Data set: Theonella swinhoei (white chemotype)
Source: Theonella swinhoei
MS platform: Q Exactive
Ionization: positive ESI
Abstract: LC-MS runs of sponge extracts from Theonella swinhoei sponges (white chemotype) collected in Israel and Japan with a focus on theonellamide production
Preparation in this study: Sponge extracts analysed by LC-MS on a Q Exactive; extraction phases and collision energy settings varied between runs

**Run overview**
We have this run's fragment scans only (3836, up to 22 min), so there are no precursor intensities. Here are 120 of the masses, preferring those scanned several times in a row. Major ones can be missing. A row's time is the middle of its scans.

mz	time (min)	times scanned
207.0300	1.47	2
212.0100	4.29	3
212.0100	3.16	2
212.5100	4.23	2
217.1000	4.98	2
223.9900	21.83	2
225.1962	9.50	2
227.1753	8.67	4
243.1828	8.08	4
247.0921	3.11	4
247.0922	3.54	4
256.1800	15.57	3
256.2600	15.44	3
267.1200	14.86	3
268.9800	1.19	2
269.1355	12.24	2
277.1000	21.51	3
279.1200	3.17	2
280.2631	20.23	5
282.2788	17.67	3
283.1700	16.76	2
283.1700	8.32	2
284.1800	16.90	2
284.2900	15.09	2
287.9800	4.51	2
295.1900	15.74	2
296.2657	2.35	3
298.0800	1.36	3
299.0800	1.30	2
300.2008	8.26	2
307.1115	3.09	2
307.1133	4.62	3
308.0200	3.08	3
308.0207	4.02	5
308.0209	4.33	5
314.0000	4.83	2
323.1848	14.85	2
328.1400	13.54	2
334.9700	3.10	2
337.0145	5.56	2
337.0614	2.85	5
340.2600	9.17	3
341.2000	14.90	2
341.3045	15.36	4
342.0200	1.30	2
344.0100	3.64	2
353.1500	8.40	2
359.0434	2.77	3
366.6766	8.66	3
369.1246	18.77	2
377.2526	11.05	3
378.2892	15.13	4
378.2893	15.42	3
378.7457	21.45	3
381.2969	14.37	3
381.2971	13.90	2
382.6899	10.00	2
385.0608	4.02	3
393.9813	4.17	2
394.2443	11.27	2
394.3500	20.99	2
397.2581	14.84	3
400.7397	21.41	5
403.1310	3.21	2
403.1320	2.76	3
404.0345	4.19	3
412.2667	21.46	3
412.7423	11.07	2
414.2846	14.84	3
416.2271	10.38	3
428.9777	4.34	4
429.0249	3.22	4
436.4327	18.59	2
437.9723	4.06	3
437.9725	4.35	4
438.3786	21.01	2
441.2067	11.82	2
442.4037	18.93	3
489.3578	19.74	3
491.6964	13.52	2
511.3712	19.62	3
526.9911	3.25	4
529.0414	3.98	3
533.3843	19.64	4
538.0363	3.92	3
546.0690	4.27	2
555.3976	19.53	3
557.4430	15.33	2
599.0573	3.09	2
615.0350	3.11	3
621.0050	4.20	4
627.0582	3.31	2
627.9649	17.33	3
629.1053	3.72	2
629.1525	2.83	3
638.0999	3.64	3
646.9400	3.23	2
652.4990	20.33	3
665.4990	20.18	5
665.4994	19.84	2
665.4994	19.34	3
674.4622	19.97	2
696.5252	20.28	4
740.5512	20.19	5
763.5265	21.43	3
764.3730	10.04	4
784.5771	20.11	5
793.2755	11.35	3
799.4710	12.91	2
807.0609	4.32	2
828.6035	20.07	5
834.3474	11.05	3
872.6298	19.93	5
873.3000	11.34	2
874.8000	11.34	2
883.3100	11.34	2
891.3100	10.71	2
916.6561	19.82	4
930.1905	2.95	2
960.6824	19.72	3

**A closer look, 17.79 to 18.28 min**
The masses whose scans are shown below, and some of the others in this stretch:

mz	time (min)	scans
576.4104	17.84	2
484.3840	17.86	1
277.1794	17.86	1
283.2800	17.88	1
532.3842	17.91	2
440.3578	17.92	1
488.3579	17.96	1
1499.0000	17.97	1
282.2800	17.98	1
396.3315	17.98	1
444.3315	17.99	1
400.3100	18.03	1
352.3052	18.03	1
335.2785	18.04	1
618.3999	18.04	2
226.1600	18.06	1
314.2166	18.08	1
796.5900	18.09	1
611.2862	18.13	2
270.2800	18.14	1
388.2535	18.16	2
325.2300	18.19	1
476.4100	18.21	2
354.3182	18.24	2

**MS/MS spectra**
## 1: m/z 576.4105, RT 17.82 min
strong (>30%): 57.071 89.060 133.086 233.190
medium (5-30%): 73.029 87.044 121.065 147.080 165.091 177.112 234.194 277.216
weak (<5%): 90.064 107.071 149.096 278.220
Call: Likely Anapoe-X-114, CC(C)(C)CC(C)(C)c1ccc(OCCOCCOCCOCCOCCOCCOCCOCCO)cc1 (C30H54O9, [M+NH4]+). Class: Benzene and substituted derivatives.
Chance of each structure for C30H54O9 [M+NH4]+: Anapoe-X-114, CC(C)(C)CC(C)(C)c1ccc(OCCOCCOCCOCCOCCOCCOCCOCCO)cc1, p=0.72; none of these, p=0.28
Assigned peaks: 57.071 C4H9+ (*C(C)(C)C); 73.029 C3H5O2+; 87.044 C4H7O2+; 89.060 C4H9O2+ (*CCOCCO); 121.065 C8H9O+; 133.086 C6H13O3+ (*CCOCCOCCO); 147.080 C10H11O+; 165.091 C10H13O2+; 177.112 C8H17O4+ (*CCOCCOCCOCCO)

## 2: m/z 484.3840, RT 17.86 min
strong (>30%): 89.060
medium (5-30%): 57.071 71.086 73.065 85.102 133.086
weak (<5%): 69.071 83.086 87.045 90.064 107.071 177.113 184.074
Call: [M+NH4]+ of C24H50O8; a weak lead is CCCCCCCCCCOCCOCCOCCOCCOCCOCCOCCO or something close to it.
Assigned peaks: 57.071 C4H9+; 71.086 C5H11+; 73.065 C4H9O+; 83.086 C6H11+; 85.102 C6H13+; 89.060 C4H9O2+; 107.071 C4H11O3+; 133.086 C6H13O3+

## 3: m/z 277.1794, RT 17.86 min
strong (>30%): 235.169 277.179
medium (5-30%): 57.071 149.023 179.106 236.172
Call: Likely formula C17H24O3 ([M+H]+, ion C17H25O3+).

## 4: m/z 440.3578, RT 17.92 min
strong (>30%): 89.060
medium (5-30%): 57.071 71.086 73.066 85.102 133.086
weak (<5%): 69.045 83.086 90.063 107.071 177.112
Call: [M+NH4]+ of C22H46O7; a weak lead is CCCCCCCCCCOCCOCCOCCOCCOCCOCCO or something close to it. Class: Organooxygen compounds.
Assigned peaks: 57.071 C4H9+; 71.086 C5H11+; 73.066 C4H9O+; 83.086 C6H11+; 85.102 C6H13+; 89.060 C4H9O2+; 107.071 C4H11O3+; 133.086 C6H13O3+; 177.112 C8H17O4+

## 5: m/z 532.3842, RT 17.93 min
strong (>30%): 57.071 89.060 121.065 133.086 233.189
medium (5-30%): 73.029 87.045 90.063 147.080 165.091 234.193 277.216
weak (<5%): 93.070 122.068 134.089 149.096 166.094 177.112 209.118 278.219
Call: Likely CC(C)(C)CC(C)(C)c1ccc(OCCOCCOCCOCCOCCOCCOCCO)cc1 (C28H50O8, [M+NH4]+).
Chance of each structure for C28H50O8 [M+NH4]+: CC(C)(C)CC(C)(C)c1ccc(OCCOCCOCCOCCOCCOCCOCCO)cc1, p=0.78; none of these, p=0.22
Assigned peaks: 57.071 C4H9+ (*C(C)(C)C); 73.029 C3H5O2+; 87.045 C4H7O2+; 121.065 C8H9O+; 147.080 C10H11O+; 149.096 C10H13O+; 165.091 C10H13O2+; 209.118 C12H17O3+

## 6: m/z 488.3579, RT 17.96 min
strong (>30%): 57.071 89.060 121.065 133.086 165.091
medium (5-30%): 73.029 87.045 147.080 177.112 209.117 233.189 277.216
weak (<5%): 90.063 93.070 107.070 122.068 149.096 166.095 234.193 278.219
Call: Likely CC(C)(C)CC(C)(C)c1ccc(OCCOCCOCCOCCOCCOCCO)cc1 (C26H46O7, [M+NH4]+).
Chance of each structure for C26H46O7 [M+NH4]+: CC(C)(C)CC(C)(C)c1ccc(OCCOCCOCCOCCOCCOCCO)cc1, p=0.77; none of these, p=0.23
Assigned peaks: 57.071 C4H9+ (*C(C)(C)C); 73.029 C3H5O2+; 87.045 C4H7O2+; 121.065 C8H9O+; 147.080 C10H11O+; 165.091 C10H13O2+

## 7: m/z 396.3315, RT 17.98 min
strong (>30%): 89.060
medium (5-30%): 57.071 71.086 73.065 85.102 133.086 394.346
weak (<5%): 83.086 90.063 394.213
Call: [M+NH4]+ of C20H42O6; a weak lead is 2-[2-[2-[2-(2-decoxyethoxy)ethoxy]ethoxy]ethoxy]ethanol, CCCCCCCCCCOCCOCCOCCOCCOCCO or something close to it. Class: Organooxygen compounds.
Assigned peaks: 57.071 C4H9+; 71.086 C5H11+; 73.065 C4H9O+; 83.086 C6H11+; 85.102 C6H13+; 89.060 C4H9O2+; 133.086 C6H13O3+

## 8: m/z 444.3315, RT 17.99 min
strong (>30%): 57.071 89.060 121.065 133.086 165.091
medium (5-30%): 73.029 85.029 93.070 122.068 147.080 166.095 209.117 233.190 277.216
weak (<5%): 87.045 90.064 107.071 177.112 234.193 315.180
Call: Likely CC(C)(C)CC(C)(C)c1ccc(OCCOCCOCCOCCOCCO)cc1 (C24H42O6, [M+NH4]+).
Chance of each structure for C24H42O6 [M+NH4]+: CC(C)(C)CC(C)(C)c1ccc(OCCOCCOCCOCCOCCO)cc1, p=0.74; none of these, p=0.26
Assigned peaks: 57.071 C4H9+ (*C(C)(C)C); 73.029 C3H5O2+; 85.029 C4H5O2+; 87.045 C4H7O2+; 93.070 C7H9+; 107.071 C4H11O3+ (*OCCOCCO); 121.065 C8H9O+; 147.080 C10H11O+; 165.091 C10H13O2+; 315.180 C16H27O6+ (*c1ccc(OCCOCCOCCOCCOCCO)cc1)

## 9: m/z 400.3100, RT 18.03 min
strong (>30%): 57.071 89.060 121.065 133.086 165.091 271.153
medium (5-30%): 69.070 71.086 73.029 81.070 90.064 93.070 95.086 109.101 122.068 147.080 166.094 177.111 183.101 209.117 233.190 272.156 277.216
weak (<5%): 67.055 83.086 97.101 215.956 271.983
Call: Small ions: 133.086 C6H13O3+, 121.065 C8H9O+, 109.101 C8H13+, 95.086 C7H11+, 93.070 C7H9+, 89.060 C4H9O2+, 81.070 C6H9+, 73.029 C3H5O2+, 71.086 C5H11+, 69.070 C5H9+.

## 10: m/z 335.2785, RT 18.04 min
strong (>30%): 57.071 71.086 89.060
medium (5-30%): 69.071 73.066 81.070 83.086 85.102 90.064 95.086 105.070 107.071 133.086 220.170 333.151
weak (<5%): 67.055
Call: [M+H]+ of C18H38O5; a weak lead is 2-[2-[2-(2-decoxyethoxy)ethoxy]ethoxy]ethanol, CCCCCCCCCCOCCOCCOCCOCCO or something close to it.
Assigned peaks: 57.071 C4H9+; 69.071 C5H9+; 71.086 C5H11+; 73.066 C4H9O+; 81.070 C6H9+; 83.086 C6H11+; 85.102 C6H13+; 95.086 C7H11+; 105.070 C8H9+; 107.071 C4H11O3+

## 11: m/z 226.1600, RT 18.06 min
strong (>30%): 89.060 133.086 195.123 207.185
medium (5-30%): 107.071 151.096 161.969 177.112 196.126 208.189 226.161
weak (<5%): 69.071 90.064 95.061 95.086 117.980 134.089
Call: No confident match or formula.

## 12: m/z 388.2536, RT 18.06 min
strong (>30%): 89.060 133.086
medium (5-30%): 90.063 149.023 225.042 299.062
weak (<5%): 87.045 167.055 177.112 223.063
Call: Likely Octaethylene glycol, OCCOCCOCCOCCOCCOCCOCCOCCO (C16H34O9, [M+NH4]+).
Chance of each structure for C16H34O9 [M+NH4]+: Octaethylene glycol, OCCOCCOCCOCCOCCOCCOCCOCCO, p=0.74; none of these, p=0.26
Assigned peaks: 89.060 C4H9O2+ (*CCOCCO); 133.086 C6H13O3+ (*CCOCCOCCO); 149.023 C8H5O3+; 167.055 C5H11O6+

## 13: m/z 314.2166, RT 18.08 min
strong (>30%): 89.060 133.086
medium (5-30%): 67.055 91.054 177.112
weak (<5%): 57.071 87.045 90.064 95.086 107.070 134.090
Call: Likely formula C13H28O7 ([M+NH4]+, ion C13H32NO7+).
Chance of each structure for C13H28O7 [M+NH4]+: hexaethylene glycol monomethyl ether, COCCOCCOCCOCCOCCOCCO, p=0.23; none of these, p=0.77
Assigned peaks: 67.055 C5H7+; 89.060 C4H9O2+; 91.054 C7H7+; 133.086 C6H13O3+

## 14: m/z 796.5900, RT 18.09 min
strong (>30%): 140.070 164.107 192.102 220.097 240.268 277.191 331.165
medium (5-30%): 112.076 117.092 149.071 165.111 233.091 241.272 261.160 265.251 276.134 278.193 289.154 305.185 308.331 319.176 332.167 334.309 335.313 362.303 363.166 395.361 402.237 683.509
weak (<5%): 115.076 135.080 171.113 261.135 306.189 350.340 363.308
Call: Small ions: 117.092 C6H13O2+, 112.076 C6H10NO+.

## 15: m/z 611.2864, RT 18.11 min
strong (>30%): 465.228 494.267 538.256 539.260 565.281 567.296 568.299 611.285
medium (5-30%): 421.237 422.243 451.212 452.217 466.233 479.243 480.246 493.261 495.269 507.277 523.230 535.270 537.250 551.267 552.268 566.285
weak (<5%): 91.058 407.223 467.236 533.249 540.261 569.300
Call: Likely formula C35H38N4O6 ([M+H]+, ion C35H39N4O6+).

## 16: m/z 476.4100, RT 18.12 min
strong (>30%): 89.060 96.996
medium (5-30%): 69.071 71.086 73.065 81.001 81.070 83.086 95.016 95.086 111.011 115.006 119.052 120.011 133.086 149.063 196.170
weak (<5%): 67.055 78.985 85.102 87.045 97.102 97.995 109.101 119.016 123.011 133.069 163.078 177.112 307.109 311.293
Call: Small ions: 95.086 C7H11+, 89.060 C4H9O2+, 83.086 C6H11+, 81.070 C6H9+, 73.065 C4H9O+, 71.086 C5H11+, 69.071 C5H9+.

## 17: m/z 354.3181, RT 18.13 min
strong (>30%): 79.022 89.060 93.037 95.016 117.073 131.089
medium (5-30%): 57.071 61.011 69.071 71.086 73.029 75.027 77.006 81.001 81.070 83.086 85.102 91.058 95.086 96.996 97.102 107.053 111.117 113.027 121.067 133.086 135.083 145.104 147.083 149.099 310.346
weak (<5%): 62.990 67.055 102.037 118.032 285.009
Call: Small ions: 111.117 C8H15+, 97.102 C7H13+, 95.086 C7H11+, 89.060 C4H9O2+, 85.102 C6H13+, 83.086 C6H11+, 81.070 C6H9+, 73.029 C3H5O2+, 71.086 C5H11+, 69.071 C5H9+.

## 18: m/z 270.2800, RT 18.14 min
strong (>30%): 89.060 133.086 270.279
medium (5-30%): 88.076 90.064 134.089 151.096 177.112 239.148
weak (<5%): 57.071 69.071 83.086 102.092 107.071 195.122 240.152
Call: Small ions: 88.076 C4H10NO+.

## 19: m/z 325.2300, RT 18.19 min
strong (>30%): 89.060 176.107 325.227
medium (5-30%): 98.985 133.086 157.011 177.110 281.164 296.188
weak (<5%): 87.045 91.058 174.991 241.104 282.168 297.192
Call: Small ions: 89.060 C4H9O2+.

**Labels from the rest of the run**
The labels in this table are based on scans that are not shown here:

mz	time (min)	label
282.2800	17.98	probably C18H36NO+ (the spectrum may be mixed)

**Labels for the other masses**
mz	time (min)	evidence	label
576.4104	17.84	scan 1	likely Anapoe-X-114, C30H54O9 [M+NH4]+, usually a lab contaminant
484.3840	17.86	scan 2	tentatively CCCCCCCCCCOCCOCCOCCOCCOCCOCCOCCO or an isomer, C24H50O8 [M+NH4]+, usually a lab contaminant
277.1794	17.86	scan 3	probably C17H24O3 [M+H]+
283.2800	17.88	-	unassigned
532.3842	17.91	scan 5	likely CC(C)(C)CC(C)(C)c1ccc(OCCOCCOCCOCCOCCOCCOCCO)cc1, C28H50O8 [M+NH4]+, usually a lab contaminant
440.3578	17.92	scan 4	tentatively CCCCCCCCCCOCCOCCOCCOCCOCCOCCO or an isomer, C22H46O7 [M+NH4]+, usually a lab contaminant
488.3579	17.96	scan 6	likely CC(C)(C)CC(C)(C)c1ccc(OCCOCCOCCOCCOCCOCCO)cc1, C26H46O7 [M+NH4]+, usually a lab contaminant
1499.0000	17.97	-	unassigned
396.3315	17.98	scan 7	tentatively 2-[2-[2-[2-(2-decoxyethoxy)ethoxy]ethoxy]ethoxy]ethanol or an isomer, C20H42O6 [M+NH4]+, usually a lab contaminant
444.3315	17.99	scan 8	likely CC(C)(C)CC(C)(C)c1ccc(OCCOCCOCCOCCOCCO)cc1, C24H42O6 [M+NH4]+, usually a lab contaminant
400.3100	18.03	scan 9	unassigned
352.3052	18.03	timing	probably [M+NH4]+ of the molecule that gives 335.2785 (C18H38O5), usually a lab contaminant
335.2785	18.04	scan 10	tentatively 2-[2-[2-(2-decoxyethoxy)ethoxy]ethoxy]ethanol or an isomer, C18H38O5 [M+H]+, usually a lab contaminant
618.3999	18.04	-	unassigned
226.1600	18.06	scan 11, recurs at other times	unassigned (perhaps background, or a peak's tail)
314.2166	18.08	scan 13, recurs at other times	probably C13H28O7 [M+NH4]+ (perhaps background, or a peak's tail)
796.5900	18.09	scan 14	unassigned
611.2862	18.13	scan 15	probably C35H38N4O6 [M+H]+
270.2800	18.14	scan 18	unassigned
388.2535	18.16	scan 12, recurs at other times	likely Octaethylene glycol, C16H34O9 [M+NH4]+, usually a lab contaminant (perhaps background, or a peak's tail)
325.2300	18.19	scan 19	unassigned
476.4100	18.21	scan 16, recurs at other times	unassigned (perhaps background, or a peak's tail)
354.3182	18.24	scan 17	unassigned

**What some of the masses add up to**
- At 18.04 min, 2 masses probably come from one molecule, tentatively 2-[2-[2-(2-decoxyethoxy)ethoxy]ethoxy]ethanol or an isomer (C18H38O5), usually a lab contaminant: 335.2785 [M+H]+ and 352.3052 [M+NH4]+.